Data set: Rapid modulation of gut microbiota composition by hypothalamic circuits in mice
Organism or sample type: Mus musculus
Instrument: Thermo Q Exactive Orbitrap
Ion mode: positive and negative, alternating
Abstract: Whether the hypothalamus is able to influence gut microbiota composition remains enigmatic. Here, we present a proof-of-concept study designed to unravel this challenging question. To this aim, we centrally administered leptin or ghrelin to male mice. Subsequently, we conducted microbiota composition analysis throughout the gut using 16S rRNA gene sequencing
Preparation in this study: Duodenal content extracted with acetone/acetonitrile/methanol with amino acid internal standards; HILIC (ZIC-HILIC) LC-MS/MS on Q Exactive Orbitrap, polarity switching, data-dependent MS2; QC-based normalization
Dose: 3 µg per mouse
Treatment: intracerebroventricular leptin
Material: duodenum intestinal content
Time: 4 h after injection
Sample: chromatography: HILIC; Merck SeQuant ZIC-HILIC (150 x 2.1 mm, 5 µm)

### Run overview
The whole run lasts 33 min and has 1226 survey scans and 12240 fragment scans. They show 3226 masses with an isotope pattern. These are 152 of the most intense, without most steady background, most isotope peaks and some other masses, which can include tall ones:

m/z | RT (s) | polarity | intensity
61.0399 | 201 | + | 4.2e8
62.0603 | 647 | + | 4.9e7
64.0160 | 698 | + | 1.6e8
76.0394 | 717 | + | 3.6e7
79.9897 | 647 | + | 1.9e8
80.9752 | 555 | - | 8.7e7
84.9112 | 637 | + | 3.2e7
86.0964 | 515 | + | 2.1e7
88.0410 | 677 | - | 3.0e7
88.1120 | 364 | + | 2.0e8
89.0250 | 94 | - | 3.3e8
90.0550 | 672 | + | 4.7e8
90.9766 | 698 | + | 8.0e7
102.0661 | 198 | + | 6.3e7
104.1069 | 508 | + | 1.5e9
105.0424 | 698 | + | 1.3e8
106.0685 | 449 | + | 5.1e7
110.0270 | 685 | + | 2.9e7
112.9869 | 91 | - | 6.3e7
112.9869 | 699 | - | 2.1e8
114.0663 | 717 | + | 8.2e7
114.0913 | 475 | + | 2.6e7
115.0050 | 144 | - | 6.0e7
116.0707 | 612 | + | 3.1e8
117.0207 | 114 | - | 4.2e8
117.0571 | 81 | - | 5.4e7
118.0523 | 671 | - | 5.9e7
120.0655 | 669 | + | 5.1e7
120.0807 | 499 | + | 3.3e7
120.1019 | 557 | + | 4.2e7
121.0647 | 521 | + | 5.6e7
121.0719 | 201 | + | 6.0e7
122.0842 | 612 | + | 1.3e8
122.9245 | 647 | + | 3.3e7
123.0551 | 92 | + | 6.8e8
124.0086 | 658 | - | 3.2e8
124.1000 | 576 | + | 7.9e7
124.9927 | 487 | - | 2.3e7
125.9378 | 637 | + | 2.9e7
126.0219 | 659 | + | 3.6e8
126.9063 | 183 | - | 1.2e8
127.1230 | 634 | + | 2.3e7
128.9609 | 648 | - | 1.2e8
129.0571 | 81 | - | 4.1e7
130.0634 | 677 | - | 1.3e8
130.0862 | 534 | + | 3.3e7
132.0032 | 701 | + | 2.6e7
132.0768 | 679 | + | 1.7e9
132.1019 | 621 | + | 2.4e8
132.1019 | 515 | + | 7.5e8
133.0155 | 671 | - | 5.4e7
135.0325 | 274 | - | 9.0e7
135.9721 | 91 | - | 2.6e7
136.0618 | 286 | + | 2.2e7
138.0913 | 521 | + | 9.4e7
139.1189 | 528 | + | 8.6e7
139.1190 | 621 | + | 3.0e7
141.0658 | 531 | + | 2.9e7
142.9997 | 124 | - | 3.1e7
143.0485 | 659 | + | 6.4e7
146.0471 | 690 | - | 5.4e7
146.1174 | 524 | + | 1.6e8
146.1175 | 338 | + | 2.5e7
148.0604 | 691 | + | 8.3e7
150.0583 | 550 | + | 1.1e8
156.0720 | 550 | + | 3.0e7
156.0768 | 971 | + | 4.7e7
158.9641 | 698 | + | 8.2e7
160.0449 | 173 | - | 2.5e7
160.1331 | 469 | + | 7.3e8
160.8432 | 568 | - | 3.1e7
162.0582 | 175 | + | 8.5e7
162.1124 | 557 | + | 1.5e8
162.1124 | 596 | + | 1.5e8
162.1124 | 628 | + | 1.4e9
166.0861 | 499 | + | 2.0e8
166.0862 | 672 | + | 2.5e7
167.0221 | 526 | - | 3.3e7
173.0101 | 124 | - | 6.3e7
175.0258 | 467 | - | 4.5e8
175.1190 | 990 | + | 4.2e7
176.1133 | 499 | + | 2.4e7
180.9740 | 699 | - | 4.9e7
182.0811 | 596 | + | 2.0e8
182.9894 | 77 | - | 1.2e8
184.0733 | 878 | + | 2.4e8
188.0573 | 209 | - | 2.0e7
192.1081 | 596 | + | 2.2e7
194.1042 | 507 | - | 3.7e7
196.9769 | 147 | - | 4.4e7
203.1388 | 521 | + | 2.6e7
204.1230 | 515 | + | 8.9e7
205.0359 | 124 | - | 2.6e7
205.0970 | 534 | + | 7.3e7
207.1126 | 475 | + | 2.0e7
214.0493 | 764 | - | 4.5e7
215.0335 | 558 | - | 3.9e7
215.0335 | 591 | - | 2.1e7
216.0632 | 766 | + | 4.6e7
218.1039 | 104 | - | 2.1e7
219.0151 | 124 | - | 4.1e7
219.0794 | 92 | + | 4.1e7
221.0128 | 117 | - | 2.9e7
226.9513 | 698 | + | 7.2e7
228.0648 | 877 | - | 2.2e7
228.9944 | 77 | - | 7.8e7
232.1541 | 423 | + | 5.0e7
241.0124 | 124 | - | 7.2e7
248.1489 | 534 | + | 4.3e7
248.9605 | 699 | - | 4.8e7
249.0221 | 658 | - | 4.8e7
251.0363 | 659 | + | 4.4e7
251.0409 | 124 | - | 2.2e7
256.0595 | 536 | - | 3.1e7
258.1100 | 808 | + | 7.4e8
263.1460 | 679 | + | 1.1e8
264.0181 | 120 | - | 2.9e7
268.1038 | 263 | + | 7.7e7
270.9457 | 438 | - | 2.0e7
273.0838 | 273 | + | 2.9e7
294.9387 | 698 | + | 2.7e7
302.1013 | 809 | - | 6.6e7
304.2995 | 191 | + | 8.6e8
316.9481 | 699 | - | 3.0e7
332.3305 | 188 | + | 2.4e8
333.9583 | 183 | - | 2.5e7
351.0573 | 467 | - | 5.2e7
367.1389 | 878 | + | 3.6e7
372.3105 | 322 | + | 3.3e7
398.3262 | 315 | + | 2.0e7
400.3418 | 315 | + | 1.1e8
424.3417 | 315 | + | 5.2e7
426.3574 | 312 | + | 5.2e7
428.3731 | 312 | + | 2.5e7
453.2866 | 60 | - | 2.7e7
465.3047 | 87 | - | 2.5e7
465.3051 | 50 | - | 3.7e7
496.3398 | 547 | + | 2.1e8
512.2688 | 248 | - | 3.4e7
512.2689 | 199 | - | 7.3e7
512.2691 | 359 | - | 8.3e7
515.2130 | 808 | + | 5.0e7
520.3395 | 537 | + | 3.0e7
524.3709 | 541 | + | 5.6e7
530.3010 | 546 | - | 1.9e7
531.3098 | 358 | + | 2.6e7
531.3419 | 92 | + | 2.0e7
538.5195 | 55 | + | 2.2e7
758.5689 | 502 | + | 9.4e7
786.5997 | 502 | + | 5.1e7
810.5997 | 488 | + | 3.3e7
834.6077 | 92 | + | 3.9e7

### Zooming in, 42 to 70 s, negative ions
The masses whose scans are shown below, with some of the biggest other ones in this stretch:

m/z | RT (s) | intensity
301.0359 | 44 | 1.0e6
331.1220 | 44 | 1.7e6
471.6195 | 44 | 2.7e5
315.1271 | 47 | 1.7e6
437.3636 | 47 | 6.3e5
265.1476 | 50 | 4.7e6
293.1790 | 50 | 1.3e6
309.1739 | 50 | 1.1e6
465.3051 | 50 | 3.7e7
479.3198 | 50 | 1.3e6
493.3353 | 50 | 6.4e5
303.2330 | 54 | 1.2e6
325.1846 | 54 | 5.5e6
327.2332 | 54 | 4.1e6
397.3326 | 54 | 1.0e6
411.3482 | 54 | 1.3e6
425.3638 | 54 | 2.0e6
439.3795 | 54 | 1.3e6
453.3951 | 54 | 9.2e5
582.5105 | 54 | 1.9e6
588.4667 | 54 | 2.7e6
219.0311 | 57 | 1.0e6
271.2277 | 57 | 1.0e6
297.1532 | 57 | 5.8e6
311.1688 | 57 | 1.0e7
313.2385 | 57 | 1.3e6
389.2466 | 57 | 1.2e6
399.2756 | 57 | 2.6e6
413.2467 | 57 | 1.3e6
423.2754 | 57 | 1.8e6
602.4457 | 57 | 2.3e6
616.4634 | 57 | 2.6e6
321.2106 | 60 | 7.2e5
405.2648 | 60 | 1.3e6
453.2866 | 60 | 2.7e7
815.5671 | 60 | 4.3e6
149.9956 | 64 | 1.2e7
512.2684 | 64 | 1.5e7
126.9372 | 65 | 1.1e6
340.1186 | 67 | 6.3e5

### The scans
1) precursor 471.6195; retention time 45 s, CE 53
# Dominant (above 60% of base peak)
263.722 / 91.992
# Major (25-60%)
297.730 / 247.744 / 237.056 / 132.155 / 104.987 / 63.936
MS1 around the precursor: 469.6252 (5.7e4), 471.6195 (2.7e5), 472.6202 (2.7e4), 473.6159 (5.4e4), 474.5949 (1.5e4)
Reads as inorganic or metal-containing ion. Estimated probability 0.65.

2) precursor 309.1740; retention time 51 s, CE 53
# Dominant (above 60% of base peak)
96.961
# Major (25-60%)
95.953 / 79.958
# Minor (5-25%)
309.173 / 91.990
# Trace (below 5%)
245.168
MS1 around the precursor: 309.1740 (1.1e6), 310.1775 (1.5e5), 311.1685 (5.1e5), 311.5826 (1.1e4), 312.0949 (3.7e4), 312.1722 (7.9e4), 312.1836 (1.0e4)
Tentatively C12-ae1s (tentative), CCCCCCCCCCCCOCCOS(=O)(=O)O or a related isomer (C14H30O5S, [M-H]-). Estimated probability 0.66. Likely class: Organic sulfuric acids and derivatives.
Fragment ions:
  309.173 precursor
  96.961 HO4S-

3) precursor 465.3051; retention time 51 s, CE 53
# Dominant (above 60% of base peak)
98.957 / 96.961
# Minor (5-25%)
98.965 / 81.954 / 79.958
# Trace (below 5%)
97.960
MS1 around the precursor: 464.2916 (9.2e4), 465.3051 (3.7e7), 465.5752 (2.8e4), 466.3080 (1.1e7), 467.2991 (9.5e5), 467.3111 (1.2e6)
[M-H]- of C27H46O4S; best candidate, uncertain: cholesterol sulfate, CC(C)CCCC(C)C1CCC2C3CC=C4CC(OS(=O)(=O)O)CCC4(C)C3CCC12C. Much of the strong signal is not assigned to this ion.

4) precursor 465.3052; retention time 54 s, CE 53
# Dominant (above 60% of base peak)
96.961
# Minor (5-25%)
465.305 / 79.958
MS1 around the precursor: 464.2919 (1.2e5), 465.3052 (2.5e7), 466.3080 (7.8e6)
[M-H]- of C27H46O4S; probably cholesterol sulfate, CC(C)CCCC(C)C1CCC2C3CC=C4CC(OS(=O)(=O)O)CCC4(C)C3CCC12C or a near isomer. Estimated probability 0.76. Likely class: Steroids and steroid derivatives. This scan alone may not settle the call.
Possible structures for C27H46O4S [M-H]- (probability):
  cholesterol sulfate, CC(C)CCCC(C)C1CCC2C3CC=C4CC(OS(=O)(=O)O)CCC4(C)C3CCC12C, p=38%
  5a-cholest-7-en-3b-ol sulfate, CC(C)CCCC(C)C1CCC2C3=CCC4CC(OS(=O)(=O)O)CCC4(C)C3CCC21C, p=11%
  something else, p=51%
Fragment ions:
  465.305 precursor
  96.961 HO4S-

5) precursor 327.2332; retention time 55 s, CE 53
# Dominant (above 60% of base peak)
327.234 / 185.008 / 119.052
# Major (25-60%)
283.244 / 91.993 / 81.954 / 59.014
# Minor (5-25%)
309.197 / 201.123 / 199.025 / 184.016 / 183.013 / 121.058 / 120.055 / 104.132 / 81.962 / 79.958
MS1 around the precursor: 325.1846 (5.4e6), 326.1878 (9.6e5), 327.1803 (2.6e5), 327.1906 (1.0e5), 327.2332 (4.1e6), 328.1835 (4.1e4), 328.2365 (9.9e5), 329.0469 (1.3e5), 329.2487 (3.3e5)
Best ion formula, uncertain: C22H31O2-. This spectrum alone may not be enough to confirm it.

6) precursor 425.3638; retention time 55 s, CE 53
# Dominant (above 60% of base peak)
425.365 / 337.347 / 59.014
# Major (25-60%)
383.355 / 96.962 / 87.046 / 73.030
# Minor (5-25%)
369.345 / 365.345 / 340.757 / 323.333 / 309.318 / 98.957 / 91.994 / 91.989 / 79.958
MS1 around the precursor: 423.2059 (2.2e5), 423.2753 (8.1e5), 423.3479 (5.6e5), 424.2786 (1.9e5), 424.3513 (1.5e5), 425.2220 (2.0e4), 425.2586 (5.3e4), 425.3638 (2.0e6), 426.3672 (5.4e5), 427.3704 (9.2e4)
Likely formula C26H50O4 ([M-H]-, ion C26H49O4-). Estimated probability 0.88.
Possible structures for C26H50O4 [M-H]- (probability):
  2-(acetyloxy)tetracosanoic acid, CCCCCCCCCCCCCCCCCCCCCCC(OC(C)=O)C(=O)O, p=18%
  2-acetyloxy-22-methyltricosanoic acid, CC(=O)OC(CCCCCCCCCCCCCCCCCCCC(C)C)C(=O)O, p=4%
  something else, p=78%
Fragment ions:
  425.365 precursor
  337.347 C23H45O- (loss of C3H4O3)
  87.046 C4H7O2-
  73.030 C3H5O2-
  59.014 C2H3O2-

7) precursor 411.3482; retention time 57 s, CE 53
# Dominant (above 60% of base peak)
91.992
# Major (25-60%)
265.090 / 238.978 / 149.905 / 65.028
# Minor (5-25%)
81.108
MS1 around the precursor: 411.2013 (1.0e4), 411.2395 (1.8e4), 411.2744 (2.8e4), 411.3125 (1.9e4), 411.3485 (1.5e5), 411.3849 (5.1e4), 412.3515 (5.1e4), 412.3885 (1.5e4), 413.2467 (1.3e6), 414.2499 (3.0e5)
Best ion formula, uncertain: C25H47O4-. This scan alone may not settle the call. Much of the strong signal is not assigned to this ion.

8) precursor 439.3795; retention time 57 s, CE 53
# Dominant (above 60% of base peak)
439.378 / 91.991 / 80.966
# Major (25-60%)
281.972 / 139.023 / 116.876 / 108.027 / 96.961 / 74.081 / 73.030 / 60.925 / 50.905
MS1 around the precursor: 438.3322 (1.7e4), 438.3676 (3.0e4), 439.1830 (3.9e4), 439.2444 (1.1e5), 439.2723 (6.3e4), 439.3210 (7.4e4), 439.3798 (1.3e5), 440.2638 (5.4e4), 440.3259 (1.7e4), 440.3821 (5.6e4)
Best ion formula, uncertain: C27H51O4-. Much of the strong signal is not assigned to this ion. The spectrum may be mixed.

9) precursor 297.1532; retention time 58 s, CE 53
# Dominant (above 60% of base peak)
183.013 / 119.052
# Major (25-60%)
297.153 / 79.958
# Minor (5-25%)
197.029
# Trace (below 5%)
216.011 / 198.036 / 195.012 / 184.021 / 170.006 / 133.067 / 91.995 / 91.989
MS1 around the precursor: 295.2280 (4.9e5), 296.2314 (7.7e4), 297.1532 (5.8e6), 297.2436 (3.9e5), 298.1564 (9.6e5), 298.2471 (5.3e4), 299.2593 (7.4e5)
Tentatively 4-decan-3-ylbenzenesulfonic acid, CCCCCCCC(CC)c1ccc(S(=O)(=O)O)cc1 or a related isomer (C16H26O3S, [M-H]-). Estimated probability 0.51. Likely class: Benzene and substituted derivatives.
Possible structures for C16H26O3S [M-H]- (probability):
  4-decan-3-ylbenzenesulfonic acid, CCCCCCCC(CC)c1ccc(S(=O)(=O)O)cc1, p=26%
  4-decan-5-ylbenzenesulfonic acid, CCCCCC(CCCC)c1ccc(S(=O)(=O)O)cc1, p=13%
  C10-LAS, CCCCCCC(CCC)c1ccc(S(=O)(=O)O)cc1, p=10%
  4-decan-2-ylbenzenesulfonic acid, CCCCCCCCC(C)c1ccc(S(=O)(=O)O)cc1, p=9%
  something else, p=42%
Fragment ions:
  297.153 precursor
  197.029 C9H9O3S-
  183.013 C8H7O3S-

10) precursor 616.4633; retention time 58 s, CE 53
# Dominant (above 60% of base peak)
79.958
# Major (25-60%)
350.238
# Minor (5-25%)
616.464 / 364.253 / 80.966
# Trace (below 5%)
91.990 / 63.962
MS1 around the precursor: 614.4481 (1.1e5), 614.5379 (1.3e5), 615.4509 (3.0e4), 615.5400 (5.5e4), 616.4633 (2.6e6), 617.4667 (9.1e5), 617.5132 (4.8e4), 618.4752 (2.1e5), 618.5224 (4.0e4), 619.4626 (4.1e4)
Formula candidates: C34H66NO6S- 0.16.

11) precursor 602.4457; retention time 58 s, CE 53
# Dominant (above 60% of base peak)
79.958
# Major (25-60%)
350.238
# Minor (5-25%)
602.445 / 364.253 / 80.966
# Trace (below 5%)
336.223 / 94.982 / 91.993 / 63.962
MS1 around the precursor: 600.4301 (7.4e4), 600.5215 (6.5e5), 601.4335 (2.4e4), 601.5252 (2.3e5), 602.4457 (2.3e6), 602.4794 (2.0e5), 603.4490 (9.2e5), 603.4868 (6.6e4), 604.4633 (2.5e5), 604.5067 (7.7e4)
Likely formula C33H65NO6S ([M-H]-, ion C33H64NO6S-). Estimated probability 0.84. Likely class: Fatty Acyls.
Possible structures for C33H65NO6S [M-H]- (probability):
  CCCCCCCCC=CCCCCC(O)C(=O)NC(CS(=O)(=O)O)C(O)CCCCCCCCCCCCCC, p=29%
  something else, p=71%
Fragment ions:
  602.445 precursor
  364.253 C18H38NO4S-
  350.238 C17H36NO4S-
  80.966 HO3S-

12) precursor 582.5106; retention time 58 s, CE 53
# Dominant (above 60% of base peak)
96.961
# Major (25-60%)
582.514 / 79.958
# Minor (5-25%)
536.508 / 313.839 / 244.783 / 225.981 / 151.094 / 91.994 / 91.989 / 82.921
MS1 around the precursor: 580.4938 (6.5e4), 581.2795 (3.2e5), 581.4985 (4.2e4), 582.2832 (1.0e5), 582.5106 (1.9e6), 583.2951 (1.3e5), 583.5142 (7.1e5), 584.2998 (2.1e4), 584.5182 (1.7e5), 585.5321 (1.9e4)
The ion is C35H68NO5-. This scan alone may not settle the call. Much of the strong signal is not assigned to this ion.

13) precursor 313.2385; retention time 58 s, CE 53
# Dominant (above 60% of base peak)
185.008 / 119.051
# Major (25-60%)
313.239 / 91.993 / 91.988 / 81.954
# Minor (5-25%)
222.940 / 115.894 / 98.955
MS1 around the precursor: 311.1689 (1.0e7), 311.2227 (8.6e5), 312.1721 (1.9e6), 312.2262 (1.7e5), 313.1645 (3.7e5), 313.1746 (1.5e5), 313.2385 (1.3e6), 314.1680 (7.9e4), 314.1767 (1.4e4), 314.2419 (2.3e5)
Best ion formula, uncertain: C18H33O4-. Much of the strong signal is not assigned to this ion.

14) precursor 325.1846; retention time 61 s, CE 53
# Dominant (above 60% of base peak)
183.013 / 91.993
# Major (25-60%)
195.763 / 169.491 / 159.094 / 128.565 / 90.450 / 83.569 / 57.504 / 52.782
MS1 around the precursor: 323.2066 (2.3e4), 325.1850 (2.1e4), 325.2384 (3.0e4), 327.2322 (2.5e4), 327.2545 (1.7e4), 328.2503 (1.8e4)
The ion is C18H29O3S-. This scan alone may not settle the call. Much of the strong signal is not assigned to this ion. The spectrum may be mixed.

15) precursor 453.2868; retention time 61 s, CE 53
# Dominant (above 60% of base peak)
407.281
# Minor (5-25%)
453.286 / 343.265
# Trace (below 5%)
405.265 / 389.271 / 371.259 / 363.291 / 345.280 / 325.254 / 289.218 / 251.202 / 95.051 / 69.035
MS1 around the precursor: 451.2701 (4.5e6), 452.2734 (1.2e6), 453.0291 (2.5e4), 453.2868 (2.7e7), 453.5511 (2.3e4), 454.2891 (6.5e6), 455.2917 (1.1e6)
[M+HCOO]- of cholic acid (C24H40O5); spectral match. C1CC(C(C)CCC(=O)O)C2(C)C(O)CC3C(C(O)CC4CC(O)CCC43C)C12. Belongs to Lipids and lipid-like molecules / Steroids and steroid derivatives.
Fragment ions:
  453.286 precursor
  407.281 C24H39O5- (loss of CH2O2)
  389.271 C24H37O4- (loss of CH2O2 + H2O)
  363.291 C23H39O3- from *CCC(C)C1CCC2C3C(O)CC4CC(O)CCC4(C)C3CC(O)C12C
  345.280 C23H37O2-
  343.265 C23H35O2-
  325.254 C23H33O-
  289.218 C19H29O2-
  251.202 C16H27O2-
  95.051 C6H7O-
  69.035 C4H5O-

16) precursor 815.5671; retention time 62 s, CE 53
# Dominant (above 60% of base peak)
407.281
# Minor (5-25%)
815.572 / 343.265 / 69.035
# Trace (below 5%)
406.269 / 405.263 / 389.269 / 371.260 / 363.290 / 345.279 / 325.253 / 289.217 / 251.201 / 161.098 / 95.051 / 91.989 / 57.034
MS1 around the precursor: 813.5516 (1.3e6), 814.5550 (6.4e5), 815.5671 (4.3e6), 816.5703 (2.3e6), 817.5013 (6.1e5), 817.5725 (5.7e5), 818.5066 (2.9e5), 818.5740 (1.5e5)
Appears at about the same time as scan 15, and together they fit one molecule, C24H40O5, as [M+HCOO]- there and [2M-H]- here. cholic acid, C24H40O5, [2M-H]-, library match (level 2). SMILES CC(CCC(=O)O)C1CCC2C3C(O)CC4CC(O)CCC4(C)C3CC(O)C12C. Compound class: Steroids and steroid derivatives.
Fragment ions:
  815.572 precursor
  407.281 C24H39O5-
  389.269 C24H37O4-
  371.260 C24H35O3-
  363.290 C23H39O3- from *CCC(C)C1CCC2C3C(O)CC4CC(O)CCC4(C)C3CC(O)C12C
  343.265 C23H35O2-
  325.253 C23H33O-
  289.217 C19H29O2-
  251.201 C16H27O2-
  95.051 C6H7O-
  69.035 C4H5O-

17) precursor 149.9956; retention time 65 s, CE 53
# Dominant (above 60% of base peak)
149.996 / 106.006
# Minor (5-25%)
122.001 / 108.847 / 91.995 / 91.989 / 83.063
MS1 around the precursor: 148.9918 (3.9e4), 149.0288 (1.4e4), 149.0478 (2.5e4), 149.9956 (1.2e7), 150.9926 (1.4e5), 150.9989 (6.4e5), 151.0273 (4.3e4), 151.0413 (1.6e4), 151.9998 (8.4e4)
Precursor loses CO to 122.001, CO2 to 106.006.

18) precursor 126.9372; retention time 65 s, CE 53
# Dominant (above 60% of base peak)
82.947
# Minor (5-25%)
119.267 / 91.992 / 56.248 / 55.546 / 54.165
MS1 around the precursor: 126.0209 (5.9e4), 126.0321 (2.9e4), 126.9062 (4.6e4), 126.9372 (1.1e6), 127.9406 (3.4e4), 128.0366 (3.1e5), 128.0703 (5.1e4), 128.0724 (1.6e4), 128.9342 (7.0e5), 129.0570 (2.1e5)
Reads as inorganic or metal-containing ion. This scan alone may not settle the call. Estimated probability 0.78.

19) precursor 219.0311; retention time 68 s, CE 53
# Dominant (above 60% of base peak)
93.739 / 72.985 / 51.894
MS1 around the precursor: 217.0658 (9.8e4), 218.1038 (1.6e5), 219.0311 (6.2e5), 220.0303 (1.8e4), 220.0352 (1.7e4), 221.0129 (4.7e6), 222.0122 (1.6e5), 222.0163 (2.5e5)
Reads as inorganic or metal-containing ion. This scan alone may not settle the call. Estimated probability 0.78.

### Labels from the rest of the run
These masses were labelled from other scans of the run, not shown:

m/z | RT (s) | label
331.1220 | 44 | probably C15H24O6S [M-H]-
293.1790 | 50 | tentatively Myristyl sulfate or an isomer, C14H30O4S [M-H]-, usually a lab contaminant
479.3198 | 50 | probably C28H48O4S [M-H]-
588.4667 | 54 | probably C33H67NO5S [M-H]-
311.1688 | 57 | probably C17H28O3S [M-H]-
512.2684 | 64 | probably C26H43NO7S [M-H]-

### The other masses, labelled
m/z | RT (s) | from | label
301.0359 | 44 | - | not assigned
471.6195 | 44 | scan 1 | probably an inorganic or metal-containing ion
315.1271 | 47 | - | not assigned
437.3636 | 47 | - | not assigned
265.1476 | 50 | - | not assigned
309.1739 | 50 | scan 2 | tentatively C12-ae1s (tentative) or an isomer, C14H30O5S [M-H]-, usually a lab contaminant
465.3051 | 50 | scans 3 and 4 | likely cholesterol sulfate or an isomer, C27H46O4S [M-H]-
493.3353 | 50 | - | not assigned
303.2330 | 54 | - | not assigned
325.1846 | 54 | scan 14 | probably C18H29O3S- (the spectrum may be mixed)
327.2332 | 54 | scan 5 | tentatively C22H31O2-
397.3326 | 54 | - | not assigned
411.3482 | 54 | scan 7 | tentatively C25H47O4- (the spectrum may be mixed)
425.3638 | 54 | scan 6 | probably C26H50O4 [M-H]-
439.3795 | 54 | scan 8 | tentatively C27H51O4- (the spectrum may be mixed)
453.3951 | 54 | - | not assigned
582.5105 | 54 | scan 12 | probably C35H68NO5- (the spectrum may be mixed)
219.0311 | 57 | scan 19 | probably an inorganic or metal-containing ion
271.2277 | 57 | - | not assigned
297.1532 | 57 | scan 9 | tentatively 4-decan-3-ylbenzenesulfonic acid or an isomer, C16H26O3S [M-H]-, usually a lab contaminant
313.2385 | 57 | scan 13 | tentatively C18H33O4- (the spectrum may be mixed)
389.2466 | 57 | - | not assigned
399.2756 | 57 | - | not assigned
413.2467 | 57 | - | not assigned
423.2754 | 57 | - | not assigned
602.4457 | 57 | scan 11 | probably C33H65NO6S [M-H]-
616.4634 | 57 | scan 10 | not assigned
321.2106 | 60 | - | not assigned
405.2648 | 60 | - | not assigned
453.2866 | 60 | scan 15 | putatively cholic acid, C24H40O5 [M+HCOO]-
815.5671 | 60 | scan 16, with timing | probably [2M-H]- of the molecule that gives 453.2866 (putatively cholic acid)
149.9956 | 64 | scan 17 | not assigned
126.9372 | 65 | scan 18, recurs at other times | probably an inorganic or metal-containing ion (perhaps background, or a peak's tail)
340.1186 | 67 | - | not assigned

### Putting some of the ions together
- At 60 s, 2 masses probably come from one molecule, putatively cholic acid (C24H40O5): 453.2866 [M+HCOO]- and 815.5671 [2M-H]-.